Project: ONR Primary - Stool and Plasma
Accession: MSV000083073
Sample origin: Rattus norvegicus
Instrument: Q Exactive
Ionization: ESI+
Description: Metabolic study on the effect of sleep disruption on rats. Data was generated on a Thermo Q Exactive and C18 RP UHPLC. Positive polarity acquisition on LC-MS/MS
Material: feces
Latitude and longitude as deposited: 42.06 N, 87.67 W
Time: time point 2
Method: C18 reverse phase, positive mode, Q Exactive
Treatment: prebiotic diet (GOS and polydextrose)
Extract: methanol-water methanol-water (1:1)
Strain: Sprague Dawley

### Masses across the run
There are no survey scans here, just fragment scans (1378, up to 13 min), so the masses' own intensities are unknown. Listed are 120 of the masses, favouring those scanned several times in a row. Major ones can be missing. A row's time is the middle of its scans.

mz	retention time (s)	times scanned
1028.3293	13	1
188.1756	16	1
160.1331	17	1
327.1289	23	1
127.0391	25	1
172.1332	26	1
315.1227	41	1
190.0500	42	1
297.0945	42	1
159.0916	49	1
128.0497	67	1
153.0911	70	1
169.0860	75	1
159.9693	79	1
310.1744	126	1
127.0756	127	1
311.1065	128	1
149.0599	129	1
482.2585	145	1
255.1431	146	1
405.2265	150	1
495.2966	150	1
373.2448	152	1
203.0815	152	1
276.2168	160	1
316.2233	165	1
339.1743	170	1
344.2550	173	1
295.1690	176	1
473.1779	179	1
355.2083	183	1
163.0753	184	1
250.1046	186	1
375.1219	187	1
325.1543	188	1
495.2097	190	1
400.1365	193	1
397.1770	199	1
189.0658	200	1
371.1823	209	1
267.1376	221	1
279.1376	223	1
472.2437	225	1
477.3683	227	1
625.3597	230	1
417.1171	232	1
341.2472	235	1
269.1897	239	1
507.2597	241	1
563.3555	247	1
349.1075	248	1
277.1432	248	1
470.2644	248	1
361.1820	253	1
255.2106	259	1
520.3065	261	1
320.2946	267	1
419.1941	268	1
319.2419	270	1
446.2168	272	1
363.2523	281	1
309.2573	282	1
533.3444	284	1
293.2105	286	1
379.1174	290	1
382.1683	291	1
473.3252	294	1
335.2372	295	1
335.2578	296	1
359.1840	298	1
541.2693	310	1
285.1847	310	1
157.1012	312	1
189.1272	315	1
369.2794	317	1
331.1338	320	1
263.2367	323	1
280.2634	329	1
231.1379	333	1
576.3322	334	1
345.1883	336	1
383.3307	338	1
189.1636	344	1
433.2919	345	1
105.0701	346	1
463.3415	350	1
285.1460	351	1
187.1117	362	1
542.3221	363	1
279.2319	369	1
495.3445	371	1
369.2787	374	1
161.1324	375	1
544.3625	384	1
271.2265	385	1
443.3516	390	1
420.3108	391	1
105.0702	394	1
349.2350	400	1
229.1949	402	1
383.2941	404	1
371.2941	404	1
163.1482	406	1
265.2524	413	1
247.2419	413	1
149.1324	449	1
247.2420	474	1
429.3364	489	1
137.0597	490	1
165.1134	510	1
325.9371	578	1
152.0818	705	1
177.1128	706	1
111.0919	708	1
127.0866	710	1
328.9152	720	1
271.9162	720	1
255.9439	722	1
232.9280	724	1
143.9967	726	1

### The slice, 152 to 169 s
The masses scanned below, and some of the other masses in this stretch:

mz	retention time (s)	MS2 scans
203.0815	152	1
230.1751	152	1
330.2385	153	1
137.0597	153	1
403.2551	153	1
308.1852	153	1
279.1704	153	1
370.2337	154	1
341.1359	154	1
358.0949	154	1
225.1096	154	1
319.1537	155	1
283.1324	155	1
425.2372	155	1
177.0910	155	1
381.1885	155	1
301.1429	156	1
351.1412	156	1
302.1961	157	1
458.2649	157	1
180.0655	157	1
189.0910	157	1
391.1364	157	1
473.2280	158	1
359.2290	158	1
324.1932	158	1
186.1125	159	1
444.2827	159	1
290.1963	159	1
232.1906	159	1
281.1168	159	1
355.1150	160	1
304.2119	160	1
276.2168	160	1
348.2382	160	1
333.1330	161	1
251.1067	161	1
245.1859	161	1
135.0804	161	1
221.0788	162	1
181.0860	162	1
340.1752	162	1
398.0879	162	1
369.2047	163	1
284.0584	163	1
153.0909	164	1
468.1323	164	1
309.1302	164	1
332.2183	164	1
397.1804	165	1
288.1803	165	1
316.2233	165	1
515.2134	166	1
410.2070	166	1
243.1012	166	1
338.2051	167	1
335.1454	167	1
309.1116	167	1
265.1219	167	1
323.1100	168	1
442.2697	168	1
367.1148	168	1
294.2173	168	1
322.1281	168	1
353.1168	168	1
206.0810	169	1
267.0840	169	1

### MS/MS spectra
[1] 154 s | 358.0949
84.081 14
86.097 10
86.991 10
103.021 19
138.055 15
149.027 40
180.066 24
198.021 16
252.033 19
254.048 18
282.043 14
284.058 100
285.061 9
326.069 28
Ion C15H20NO7S+, likely [M+H]+ of C15H19NO7S; structure open.
Annotated peaks:
m/z 326.069 C14H16NO6S+ (CH4O lost)
m/z 284.058 C12H14NO5S+ (C3H6O2 lost)
m/z 282.043 C12H12NO5S+ (C3H8O2 lost)
m/z 254.048 C11H12NO4S+
m/z 252.033 C11H10NO4S+
m/z 198.021 C8H8NO3S+
m/z 180.066 C9H10NO3+
m/z 149.027 C5H9O3S+
m/z 138.055 C7H8NO2+
m/z 103.021 C4H7OS+
m/z 86.991 C3H3OS+
m/z 86.097 C5H12N+
m/z 84.081 C5H10N+

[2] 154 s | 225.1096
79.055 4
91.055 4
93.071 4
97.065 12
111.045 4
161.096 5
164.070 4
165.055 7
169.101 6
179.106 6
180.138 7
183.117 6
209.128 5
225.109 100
By mass alone: 97.065 C6H9O+.

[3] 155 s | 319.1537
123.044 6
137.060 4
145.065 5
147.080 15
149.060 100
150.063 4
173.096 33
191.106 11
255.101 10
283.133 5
Tentative composition C18H23O5+.
Annotated peaks:
m/z 283.133 C18H19O3+ (2 H2O lost)
m/z 255.101 C16H15O3+
m/z 191.106 C12H15O2+
m/z 173.096 C12H13O+
m/z 149.060 C9H9O2+
m/z 147.080 C10H11O+
m/z 145.065 C10H9O+
m/z 137.060 C8H9O2+
m/z 123.044 C7H7O2+

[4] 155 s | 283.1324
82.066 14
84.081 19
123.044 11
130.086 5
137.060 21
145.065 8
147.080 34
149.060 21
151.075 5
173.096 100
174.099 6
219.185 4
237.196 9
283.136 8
By mass alone: 123.044 C7H7O2+, 84.081 C5H10N+, 82.066 C5H8N+. Often a marker: 84.081 (lysine or pipecolate immonium); isomers are possible.

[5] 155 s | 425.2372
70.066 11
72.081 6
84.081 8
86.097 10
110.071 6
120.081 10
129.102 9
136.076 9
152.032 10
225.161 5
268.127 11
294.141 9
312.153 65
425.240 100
Ion C18H34N4NaO6+, likely [M+Na]+ of C18H34N4O6; structure open. This ion alone may not settle the call.
Annotated peaks:
m/z 425.240 C18H34N4NaO6+ (precursor)
m/z 312.153 C12H23N3NaO5+
m/z 268.127 C10H19N3NaO4+
m/z 152.032 C5H7NNaO3+
m/z 136.076 C8H10NO+
m/z 129.102 C6H13N2O+
m/z 120.081 C8H10N+
m/z 110.071 C5H8N3+
m/z 86.097 C5H12N+
m/z 84.081 C5H10N+
m/z 72.081 C4H10N+
m/z 70.066 C4H8N+

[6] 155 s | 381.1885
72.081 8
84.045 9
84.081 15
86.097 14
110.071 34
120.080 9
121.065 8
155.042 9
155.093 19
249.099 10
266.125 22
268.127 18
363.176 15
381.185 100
Formula candidates: C16H25N6O5+, score 0.16. By mass alone: 155.093 C6H11N4O+, 121.065 C8H9O+, 120.080 C8H10N+, 110.071 C5H8N3+, 86.097 C5H12N+, 84.045 C4H6NO+, 72.081 C4H10N+. Often a marker: 120.080 (phenylalanine immonium), 110.071 (histidine immonium), 86.097 (leucine or isoleucine immonium); isomers are possible.

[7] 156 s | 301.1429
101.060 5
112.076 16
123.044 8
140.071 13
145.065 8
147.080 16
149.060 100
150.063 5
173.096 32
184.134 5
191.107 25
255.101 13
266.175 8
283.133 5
Composition C18H21O4+; not identified further.
Annotated peaks:
m/z 283.133 C18H19O3+ (H2O lost)
m/z 255.101 C16H15O3+ (C2H6O lost)
m/z 191.107 C12H15O2+
m/z 173.096 C12H13O+
m/z 149.060 C9H9O2+
m/z 147.080 C10H11O+
m/z 145.065 C10H9O+
m/z 123.044 C7H7O2+
m/z 101.060 C5H9O2+

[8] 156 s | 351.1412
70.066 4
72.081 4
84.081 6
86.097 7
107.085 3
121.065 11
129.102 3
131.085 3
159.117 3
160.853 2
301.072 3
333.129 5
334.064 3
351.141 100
Formula candidates: C14H19N6O5+, score 0.67. Top candidate: [M+H]+ of C14H18N6O5. If C14H19N6O5+: fragments: 131.085 C10H11+, 129.102 C6H13N2O+, 121.065 C8H9O+, 107.085 C8H11+, 86.097 C5H12N+, 84.081 C5H10N+, 72.081 C4H10N+, 70.066 C4H8N+.

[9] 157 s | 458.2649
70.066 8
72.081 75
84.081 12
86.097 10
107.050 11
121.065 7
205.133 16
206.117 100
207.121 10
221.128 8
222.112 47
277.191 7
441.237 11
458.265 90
Ion C25H36N3O5+, likely [M+H]+ of C25H35N3O5; structure open.
Annotated peaks:
m/z 458.265 C25H36N3O5+ (precursor)
m/z 441.237 C25H33N2O5+ (NH3 lost)
m/z 277.191 C16H25N2O2+
m/z 222.112 C12H16NO3+
m/z 221.128 C12H17N2O2+
m/z 206.117 C12H16NO2+
m/z 205.133 C12H17N2O+
m/z 121.065 C8H9O+
m/z 107.050 C7H7O+
m/z 86.097 C5H12N+
m/z 84.081 C5H10N+
m/z 72.081 C4H10N+
m/z 70.066 C4H8N+
Ranked candidates for C25H35N3O5 [M+H]+:
NCCCCN(CCCNC(=O)CCc1ccc(O)cc1)C(=O)CCc1ccc(O)c(O)c1 (in silico), p=0.10
NCCCCN(CCCNC(=O)CCc1ccc(O)c(O)c1)C(=O)CCc1ccc(O)cc1 (in silico), p=0.06
other, p=0.84

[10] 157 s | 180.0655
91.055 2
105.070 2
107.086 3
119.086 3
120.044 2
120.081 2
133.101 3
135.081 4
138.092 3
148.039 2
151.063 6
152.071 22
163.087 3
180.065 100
Tentative composition C9H10NO3+. This ion alone may not settle the call.
Annotated peaks:
m/z 180.065 C9H10NO3+ (precursor)
m/z 152.071 C8H10NO2+ (CO lost)
m/z 151.063 C8H9NO2+•
m/z 148.039 C8H6NO2+ (CH4O lost)
m/z 120.044 C7H6NO+ (C2H4O2 lost)
m/z 105.070 C8H9+ (CHNO3 lost)
m/z 91.055 C7H7+ (C2H3NO3 lost)

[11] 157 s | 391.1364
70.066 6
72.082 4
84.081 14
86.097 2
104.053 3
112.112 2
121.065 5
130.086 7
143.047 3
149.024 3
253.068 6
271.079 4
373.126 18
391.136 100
Neutral losses: H2O to 373.126. By mass alone: 130.086 C6H12NO2+, 121.065 C8H9O+, 112.112 C7H14N+, 86.097 C5H12N+, 84.081 C5H10N+, 70.066 C4H8N+. Often a marker: 84.081 (lysine or pipecolate immonium), 70.066 (proline immonium); isomers are possible.

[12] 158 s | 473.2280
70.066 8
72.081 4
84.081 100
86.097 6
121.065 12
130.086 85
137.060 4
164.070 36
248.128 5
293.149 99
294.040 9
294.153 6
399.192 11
Formula candidates: C25H33N2O7+, score 0.73. If C25H33N2O7+: fragments: 399.192 C22H27N2O5+, 293.149 C15H21N2O4+, 248.128 C14H18NO3+, 164.070 C9H10NO2+, 137.060 C8H9O2+, 130.086 C6H12NO2+, 121.065 C8H9O+, 86.097 C5H12N+, 84.081 C5H10N+, 72.081 C4H10N+, 70.066 C4H8N+.

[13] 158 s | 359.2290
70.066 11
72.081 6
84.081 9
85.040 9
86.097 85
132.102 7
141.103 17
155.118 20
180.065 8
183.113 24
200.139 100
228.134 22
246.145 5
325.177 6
Ion C16H31N4O5+, likely [M+H]+ of C16H30N4O5; structure open.
Annotated peaks:
m/z 246.145 C10H20N3O4+
m/z 228.134 C10H18N3O3+
m/z 200.139 C9H18N3O2+
m/z 183.113 C9H15N2O2+
m/z 180.065 C9H10NO3+
m/z 155.118 C8H15N2O+
m/z 141.103 C7H13N2O+
m/z 132.102 C6H14NO2+
m/z 86.097 C5H12N+
m/z 85.040 C3H5N2O+
m/z 84.081 C5H10N+
m/z 72.081 C4H10N+
m/z 70.066 C4H8N+
Ranked candidates for C16H30N4O5 [M+H]+:
Asn-Ile-Ile, CCC(C)C(NC(=O)C(NC(=O)C(N)CC(N)=O)C(C)CC)C(=O)O, p=0.10
Asn-Ile-Leu, CCC(C)C(NC(=O)C(N)CC(N)=O)C(=O)NC(CC(C)C)C(=O)O, p=0.04
Asn-Leu-Ile, CCC(C)C(NC(=O)C(CC(C)C)NC(=O)C(N)CC(N)=O)C(=O)O, p=0.04
other, p=0.82

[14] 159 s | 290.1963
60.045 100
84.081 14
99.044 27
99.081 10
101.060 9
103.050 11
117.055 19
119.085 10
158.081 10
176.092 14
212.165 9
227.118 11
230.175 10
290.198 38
Tentative composition C14H28NO5+.
Annotated peaks:
m/z 290.198 C14H28NO5+ (precursor)
m/z 230.175 C12H24NO3+ (C2H4O2 lost)
m/z 212.165 C12H22NO2+ (C2H6O3 lost)
m/z 176.092 C7H14NO4+
m/z 158.081 C7H12NO3+
m/z 119.085 C9H11+
m/z 117.055 C5H9O3+
m/z 101.060 C5H9O2+
m/z 99.081 C6H11O+
m/z 99.044 C5H7O2+
m/z 84.081 C5H10N+
m/z 60.045 C2H6NO+
Ranked candidates for C14H27NO5 [M+H]+:
3-amino-9-methyl-7,8-dipropoxy-1,5-dioxonan-2-one, CCCOC1COCC(N)C(=O)OC(C)C1OCCC, p=0.19
CC(=O)NC1(C)C(C)(C)OC(C)(CO)C(C)(O)C1(C)O, p=0.05
CC(=O)NC1C(C(C)C)OC(CO)C(O)C1OC(C)C, p=0.04
other, p=0.72

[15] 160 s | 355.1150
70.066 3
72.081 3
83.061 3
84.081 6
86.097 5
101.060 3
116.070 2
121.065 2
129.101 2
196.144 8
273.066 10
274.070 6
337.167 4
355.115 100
By mass alone: 121.065 C8H9O+, 101.060 C5H9O2+, 86.097 C5H12N+, 84.081 C5H10N+, 83.061 C4H7N2+, 72.081 C4H10N+. Often a marker: 86.097 (leucine or isoleucine immonium), 84.081 (lysine or pipecolate immonium); isomers are possible.

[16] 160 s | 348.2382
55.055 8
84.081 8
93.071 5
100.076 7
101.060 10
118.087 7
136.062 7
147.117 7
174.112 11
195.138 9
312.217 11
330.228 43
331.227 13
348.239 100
Ion C17H34NO6+, likely [M+H]+ of C17H33NO6; structure open.
Annotated peaks:
m/z 348.239 C17H34NO6+ (precursor)
m/z 330.228 C17H32NO5+ (H2O lost)
m/z 312.217 C17H30NO4+ (2 H2O lost)
m/z 174.112 C8H16NO3+
m/z 147.117 C11H15+
m/z 118.087 C5H12NO2+
m/z 101.060 C5H9O2+
m/z 100.076 C5H10NO+
m/z 93.071 C7H9+
m/z 84.081 C5H10N+
m/z 55.055 C4H7+

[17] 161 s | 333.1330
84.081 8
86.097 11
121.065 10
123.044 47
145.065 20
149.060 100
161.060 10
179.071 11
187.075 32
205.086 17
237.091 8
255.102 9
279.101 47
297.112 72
Neutral losses: 2 H2O to 297.112, 3 H2O to 279.101, C6H10O4 to 187.075. By mass alone: 145.065 C10H9O+, 123.044 C7H7O2+, 121.065 C8H9O+, 86.097 C5H12N+, 84.081 C5H10N+.

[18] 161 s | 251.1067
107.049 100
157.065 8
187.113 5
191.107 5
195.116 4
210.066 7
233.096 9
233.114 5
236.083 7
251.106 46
Composition C17H15O2+; not identified further.
Annotated peaks:
m/z 251.106 C17H15O2+ (precursor)
m/z 233.096 C17H13O+ (H2O lost)
m/z 195.116 C15H15+ (C2O2 lost)
m/z 157.065 C11H9O+ (C6H6O lost)
m/z 107.049 C7H7O+

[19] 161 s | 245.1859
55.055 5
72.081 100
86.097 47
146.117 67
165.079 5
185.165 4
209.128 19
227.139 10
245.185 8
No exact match. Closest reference: ValylIsoleucine, CCC(C)C(NC(=O)C(N)C(C)C)C(=O)O ([M+H]+ 231.1703), shifted by +14.0157 (+CH2). Formula C12H24N2O3, [M+H]+. Treat the relationship as a lead only.
Annotated peaks:
m/z 245.185 C12H25N2O3+ (precursor)
m/z 185.165 C10H21N2O+ (C2H4O2 lost)
m/z 146.117 C7H16NO2+ (C5H9NO lost)
m/z 86.097 C5H12N+
m/z 72.081 C4H10N+
m/z 55.055 C4H7+

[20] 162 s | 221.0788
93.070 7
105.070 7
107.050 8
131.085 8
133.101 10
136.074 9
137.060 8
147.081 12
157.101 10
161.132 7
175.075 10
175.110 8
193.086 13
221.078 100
Tentative composition C10H14NaO4+. A better scan would help confirm this.
Annotated peaks:
m/z 221.078 C10H14NaO4+ (precursor)
m/z 147.081 C10H11O+
m/z 137.060 C8H9O2+ (C2H5NaO2 lost)
m/z 107.050 C7H7O+
m/z 105.070 C8H9+
m/z 93.070 C7H9+
Ranked candidates for C10H14O4 [M+Na]+:
Guaifenesin, COc1ccccc1OCC(O)CO, p=0.11
other, p=0.89

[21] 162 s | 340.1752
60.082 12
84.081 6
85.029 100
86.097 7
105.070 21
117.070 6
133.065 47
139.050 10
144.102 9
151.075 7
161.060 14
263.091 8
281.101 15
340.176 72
Tentatively the lipid CAR 10:4;O2 (C17H25NO6, [M+H]+).
Annotated peaks:
m/z 340.176 C17H26NO6+ (precursor)
m/z 263.091 C14H15O5+
m/z 161.060 C10H9O2+
m/z 151.075 C9H11O2+
m/z 144.102 C7H14NO2+
m/z 133.065 C9H9O+
m/z 117.070 C9H9+
m/z 105.070 C8H9+
m/z 86.097 C5H12N+
m/z 85.029 C4H5O2+
m/z 84.081 C5H10N+
m/z 60.082 C3H10N+

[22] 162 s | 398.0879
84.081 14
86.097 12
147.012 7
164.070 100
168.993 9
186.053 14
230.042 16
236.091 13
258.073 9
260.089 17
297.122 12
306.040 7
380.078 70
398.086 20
Formula candidates: C15H21NNaO8S+, score 0.68. Top candidate: [M+Na]+ of C15H21NO8S. If C15H21NNaO8S+: fragment formulas: 380.078 C15H19NNaO7S+, 306.040 C12H13NNaO5S+, 260.089 C12H15NNaO4+, 258.073 C12H13NNaO4+, 236.091 C12H14NO4+, 230.042 C10H9NNaO4+, 186.053 C9H9NNaO2+, 168.993 C5H6NaO3S+, 164.070 C9H10NO2+, 147.012 C5H7O3S+, 86.097 C5H12N+, 84.081 C5H10N+. Neutral losses: H2O to 380.078.

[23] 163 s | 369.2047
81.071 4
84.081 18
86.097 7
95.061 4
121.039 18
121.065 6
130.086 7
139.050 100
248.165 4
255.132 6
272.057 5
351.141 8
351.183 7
By mass alone: 139.050 C6H7N2O2+, 121.065 C8H9O+, 86.097 C5H12N+, 84.081 C5H10N+. Often a marker: 84.081 (lysine or pipecolate immonium); isomers are possible.

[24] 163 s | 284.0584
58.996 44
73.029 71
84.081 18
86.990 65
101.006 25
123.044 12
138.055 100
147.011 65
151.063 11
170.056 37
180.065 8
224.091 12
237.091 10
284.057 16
Formula candidates: C12H14NO5S+, score 0.81. Top candidate: [M+H]+ of C12H13NO5S. If C12H14NO5S+: assigned product ions: 224.091 C11H14NO4+, 180.065 C9H10NO3+, 147.011 C5H7O3S+, 138.055 C7H8NO2+, 123.044 C7H7O2+, 101.006 C4H5OS+, 86.990 C3H3OS+, 84.081 C5H10N+, 73.029 C3H5O2+, 58.996 C2H3S+.

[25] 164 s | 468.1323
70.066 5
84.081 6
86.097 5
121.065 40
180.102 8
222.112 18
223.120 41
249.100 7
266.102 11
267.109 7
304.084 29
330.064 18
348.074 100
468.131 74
By mass alone: 121.065 C8H9O+, 84.081 C5H10N+.

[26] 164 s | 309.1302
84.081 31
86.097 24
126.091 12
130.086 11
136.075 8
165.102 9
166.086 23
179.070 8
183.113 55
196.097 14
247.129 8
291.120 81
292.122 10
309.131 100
Formula candidates: C11H21N2O8+, score 0.12; C12H25N2O3S2+, score 0.11. Neutral losses: H2O to 291.120. By mass alone: 130.086 C6H12NO2+, 86.097 C5H12N+, 84.081 C5H10N+. Often a marker: 86.097 (leucine or isoleucine immonium), 84.081 (lysine or pipecolate immonium); isomers are possible.

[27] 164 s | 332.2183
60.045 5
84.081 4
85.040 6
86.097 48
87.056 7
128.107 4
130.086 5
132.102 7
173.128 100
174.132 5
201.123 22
Ion C15H30N3O5+, likely [M+H]+ of C15H29N3O5; structure open. Likely class: Carboxylic acids and derivatives.
Annotated peaks:
m/z 201.123 C9H17N2O3+
m/z 173.128 C8H17N2O2+
m/z 132.102 C6H14NO2+
m/z 130.086 C6H12NO2+
m/z 128.107 C7H14NO+
m/z 87.056 C3H7N2O+
m/z 86.097 C5H12N+
m/z 85.040 C3H5N2O+
m/z 84.081 C5H10N+
m/z 60.045 C2H6NO+
Ranked candidates for C15H29N3O5 [M+H]+:
Ser-Ile-Ile, CCC(C)C(NC(=O)C(NC(=O)C(N)CO)C(C)CC)C(=O)O, p=0.16
Ser-Ile-Leu, CCC(C)C(NC(=O)C(N)CO)C(=O)NC(CC(C)C)C(=O)O, p=0.10
Ser-Leu-Leu, CC(C)CC(NC(=O)C(CC(C)C)NC(=O)C(N)CO)C(=O)O, p=0.04
Ser-Leu-Ile, CCC(C)C(NC(=O)C(CC(C)C)NC(=O)C(N)CO)C(=O)O, p=0.04
other, p=0.66

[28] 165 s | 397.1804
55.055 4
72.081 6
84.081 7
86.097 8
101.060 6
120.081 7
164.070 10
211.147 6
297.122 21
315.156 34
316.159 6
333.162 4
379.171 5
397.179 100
Neutral losses: H2O to 379.171. By mass alone: 120.081 C8H10N+, 101.060 C5H9O2+, 86.097 C5H12N+, 84.081 C5H10N+, 72.081 C4H10N+. Often a marker: 120.081 (phenylalanine immonium), 86.097 (leucine or isoleucine immonium), 84.081 (lysine or pipecolate immonium); isomers are possible.

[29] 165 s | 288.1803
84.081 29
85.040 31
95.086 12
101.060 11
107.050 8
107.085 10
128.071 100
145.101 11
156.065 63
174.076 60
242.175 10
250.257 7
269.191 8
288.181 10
Ion C14H26NO5+, likely [M+H]+ of C14H25NO5; structure open.
Annotated peaks:
m/z 288.181 C14H26NO5+ (precursor)
m/z 242.175 C13H24NO3+ (CH2O2 lost)
m/z 174.076 C7H12NO4+
m/z 156.065 C7H10NO3+
m/z 145.101 C11H13+
m/z 128.071 C6H10NO2+
m/z 107.085 C8H11+
m/z 107.050 C7H7O+
m/z 101.060 C5H9O2+
m/z 95.086 C7H11+
m/z 84.081 C5H10N+
Ranked candidates for C14H25NO5 [M+H]+:
CC(C)(C)OC(=O)N1CCCC(C(=O)OCCCO)C1 (in silico), p=0.12
O=C(OCCCCCCCO)C1CCCN(C(=O)O)C1 (in silico), p=0.04
other, p=0.84

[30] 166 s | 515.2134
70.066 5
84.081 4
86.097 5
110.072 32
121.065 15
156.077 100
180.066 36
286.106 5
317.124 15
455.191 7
Formula candidates: C25H31N4O8+, score 0.23. By mass alone: 156.077 C6H10N3O2+, 121.065 C8H9O+, 110.072 C5H8N3+, 86.097 C5H12N+. Often a marker: 110.072 (histidine immonium); isomers are possible.

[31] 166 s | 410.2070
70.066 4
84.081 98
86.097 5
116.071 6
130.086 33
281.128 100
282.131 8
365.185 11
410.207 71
Formula candidates: C23H28N3O4+, score 0.78. Top candidate: [M+H]+ of C23H27N3O4. If C23H28N3O4+: assigned ions: 365.185 C22H25N2O3+, 281.128 C17H17N2O2+, 130.086 C6H12NO2+, 116.071 C5H10NO2+, 86.097 C5H12N+, 84.081 C5H10N+, 70.066 C4H8N+. Neutral losses: CH3NO to 365.185.

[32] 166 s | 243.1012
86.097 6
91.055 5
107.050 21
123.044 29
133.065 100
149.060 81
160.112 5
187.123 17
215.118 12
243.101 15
Likely Equol, Oc1ccc(C2COc3cc(O)ccc3C2)cc1 (C15H14O3, [M+H]+).
Annotated peaks:
m/z 243.101 C15H15O3+ (precursor)
m/z 149.060 C9H9O2+ (*C1COc2cc(O)ccc2C1)
m/z 133.065 C9H9O+
m/z 123.044 C7H7O2+
m/z 107.050 C7H7O+ hydroxybenzyl
m/z 91.055 C7H7+ benzyl/tropylium
Ranked candidates for C15H14O3 [M+H]+:
Equol, Oc1ccc(C2COc3cc(O)ccc3C2)cc1, p=0.78
7,4'-Dihydroxyflavan, Oc1ccc(C2CCc3ccc(O)cc3O2)cc1, p=0.04
other, p=0.18

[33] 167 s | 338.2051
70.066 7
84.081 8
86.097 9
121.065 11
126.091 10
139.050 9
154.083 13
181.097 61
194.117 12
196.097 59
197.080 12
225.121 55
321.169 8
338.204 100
Ion C15H29N3NaO4+, likely [M+Na]+ of C15H29N3O4; structure open.
Annotated peaks:
m/z 338.204 C15H29N3NaO4+ (precursor)
m/z 225.121 C9H18N2NaO3+
m/z 197.080 C10H13O4+
m/z 196.097 C10H14NO3+
m/z 194.117 C11H16NO2+
m/z 181.097 C9H13N2O2+
m/z 139.050 C6H7N2O2+
m/z 126.091 C7H12NO+
m/z 121.065 C8H9O+
m/z 86.097 C5H12N+
m/z 84.081 C5H10N+
m/z 70.066 C4H8N+

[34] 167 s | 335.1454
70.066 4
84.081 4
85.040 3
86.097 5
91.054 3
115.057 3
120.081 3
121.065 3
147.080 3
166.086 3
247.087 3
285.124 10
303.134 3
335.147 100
Tentative composition C14H27N2O3S2+. This spectrum alone may not be enough to confirm it.
Annotated peaks:
m/z 335.147 C14H27N2O3S2+ (precursor)
m/z 166.086 C9H12NO2+
m/z 147.080 C10H11O+
m/z 121.065 C8H9O+
m/z 120.081 C8H10N+
m/z 115.057 C6H11S+
m/z 91.054 C7H7+
m/z 86.097 C5H12N+
m/z 85.040 C3H5N2O+
m/z 84.081 C5H10N+
m/z 70.066 C4H8N+
Ranked candidates for C14H26N2O3S2 [M+H]+:
Lipoyllysine, NC(CCCCNC(=O)CCCCC1CCSS1)C(=O)O, p=0.34
6-amino-2-[5-(dithiolan-3-yl)pentanoylamino]hexanoic acid, NCCCCC(NC(=O)CCCCC1CCSS1)C(=O)O, p=0.03
other, p=0.63

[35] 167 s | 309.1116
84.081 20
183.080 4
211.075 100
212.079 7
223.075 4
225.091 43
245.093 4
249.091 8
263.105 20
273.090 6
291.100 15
Formula candidates: C11H21N2O6S+, score 0.20. By mass alone: 84.081 C5H10N+. Often a marker: 84.081 (lysine or pipecolate immonium); isomers are possible.

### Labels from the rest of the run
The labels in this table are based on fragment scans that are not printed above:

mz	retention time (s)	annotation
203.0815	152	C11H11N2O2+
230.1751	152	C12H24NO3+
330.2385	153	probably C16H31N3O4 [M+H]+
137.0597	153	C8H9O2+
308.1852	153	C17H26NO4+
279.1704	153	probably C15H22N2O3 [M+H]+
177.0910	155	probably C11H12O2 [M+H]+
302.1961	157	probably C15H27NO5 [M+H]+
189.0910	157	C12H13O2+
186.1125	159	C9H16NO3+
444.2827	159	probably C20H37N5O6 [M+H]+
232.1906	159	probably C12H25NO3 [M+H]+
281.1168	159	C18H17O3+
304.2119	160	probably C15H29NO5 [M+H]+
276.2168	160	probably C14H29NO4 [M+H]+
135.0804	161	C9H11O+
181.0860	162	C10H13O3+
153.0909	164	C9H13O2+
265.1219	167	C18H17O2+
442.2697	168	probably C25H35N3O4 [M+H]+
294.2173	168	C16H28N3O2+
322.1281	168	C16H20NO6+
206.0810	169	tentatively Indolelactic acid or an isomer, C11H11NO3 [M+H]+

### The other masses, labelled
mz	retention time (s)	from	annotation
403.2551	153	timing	probably [M+H]+ of the molecule that gives 425.2372 (C18H34N4O6)
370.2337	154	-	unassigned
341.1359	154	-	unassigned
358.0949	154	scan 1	probably C15H19NO7S [M+H]+
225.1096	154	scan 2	unassigned
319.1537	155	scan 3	tentatively C18H23O5+
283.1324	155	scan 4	unassigned
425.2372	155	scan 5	probably C18H34N4O6 [M+Na]+
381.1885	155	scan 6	unassigned
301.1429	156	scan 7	C18H21O4+
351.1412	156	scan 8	unassigned
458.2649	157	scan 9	probably C25H35N3O5 [M+H]+
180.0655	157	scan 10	tentatively C9H10NO3+
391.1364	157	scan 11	unassigned
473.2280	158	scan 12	unassigned
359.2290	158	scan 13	probably C16H30N4O5 [M+H]+
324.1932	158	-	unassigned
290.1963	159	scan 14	tentatively C14H28NO5+
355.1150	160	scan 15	unassigned
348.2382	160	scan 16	probably C17H33NO6 [M+H]+
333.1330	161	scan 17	unassigned
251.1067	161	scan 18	C17H15O2+
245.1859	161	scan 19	probably C12H24N2O3 [M+H]+
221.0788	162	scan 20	tentatively C10H14NaO4+
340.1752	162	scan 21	tentatively CAR 10:4;O2, C17H25NO6 [M+H]+
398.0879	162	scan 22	unassigned
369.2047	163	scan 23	unassigned
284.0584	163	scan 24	unassigned
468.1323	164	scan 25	unassigned
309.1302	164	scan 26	unassigned
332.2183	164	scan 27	probably C15H29N3O5 [M+H]+
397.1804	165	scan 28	unassigned
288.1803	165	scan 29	probably C14H25NO5 [M+H]+
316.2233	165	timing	probably [M+H]+ of the molecule that gives 338.2051 (C15H29N3O4)
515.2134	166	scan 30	unassigned
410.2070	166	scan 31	unassigned
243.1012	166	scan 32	likely Equol, C15H14O3 [M+H]+
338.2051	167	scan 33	probably C15H29N3O4 [M+Na]+
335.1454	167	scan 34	tentatively C14H27N2O3S2+
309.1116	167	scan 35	unassigned
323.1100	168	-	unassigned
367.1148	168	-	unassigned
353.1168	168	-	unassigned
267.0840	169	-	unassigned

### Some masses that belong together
- At 155 s, 2 masses probably come from one molecule, C18H34N4O6: 425.2372 [M+Na]+ and 403.2551 [M+H]+.
- At 167 s, 2 masses probably come from one molecule, C15H29N3O4: 338.2051 [M+Na]+ and 316.2233 [M+H]+.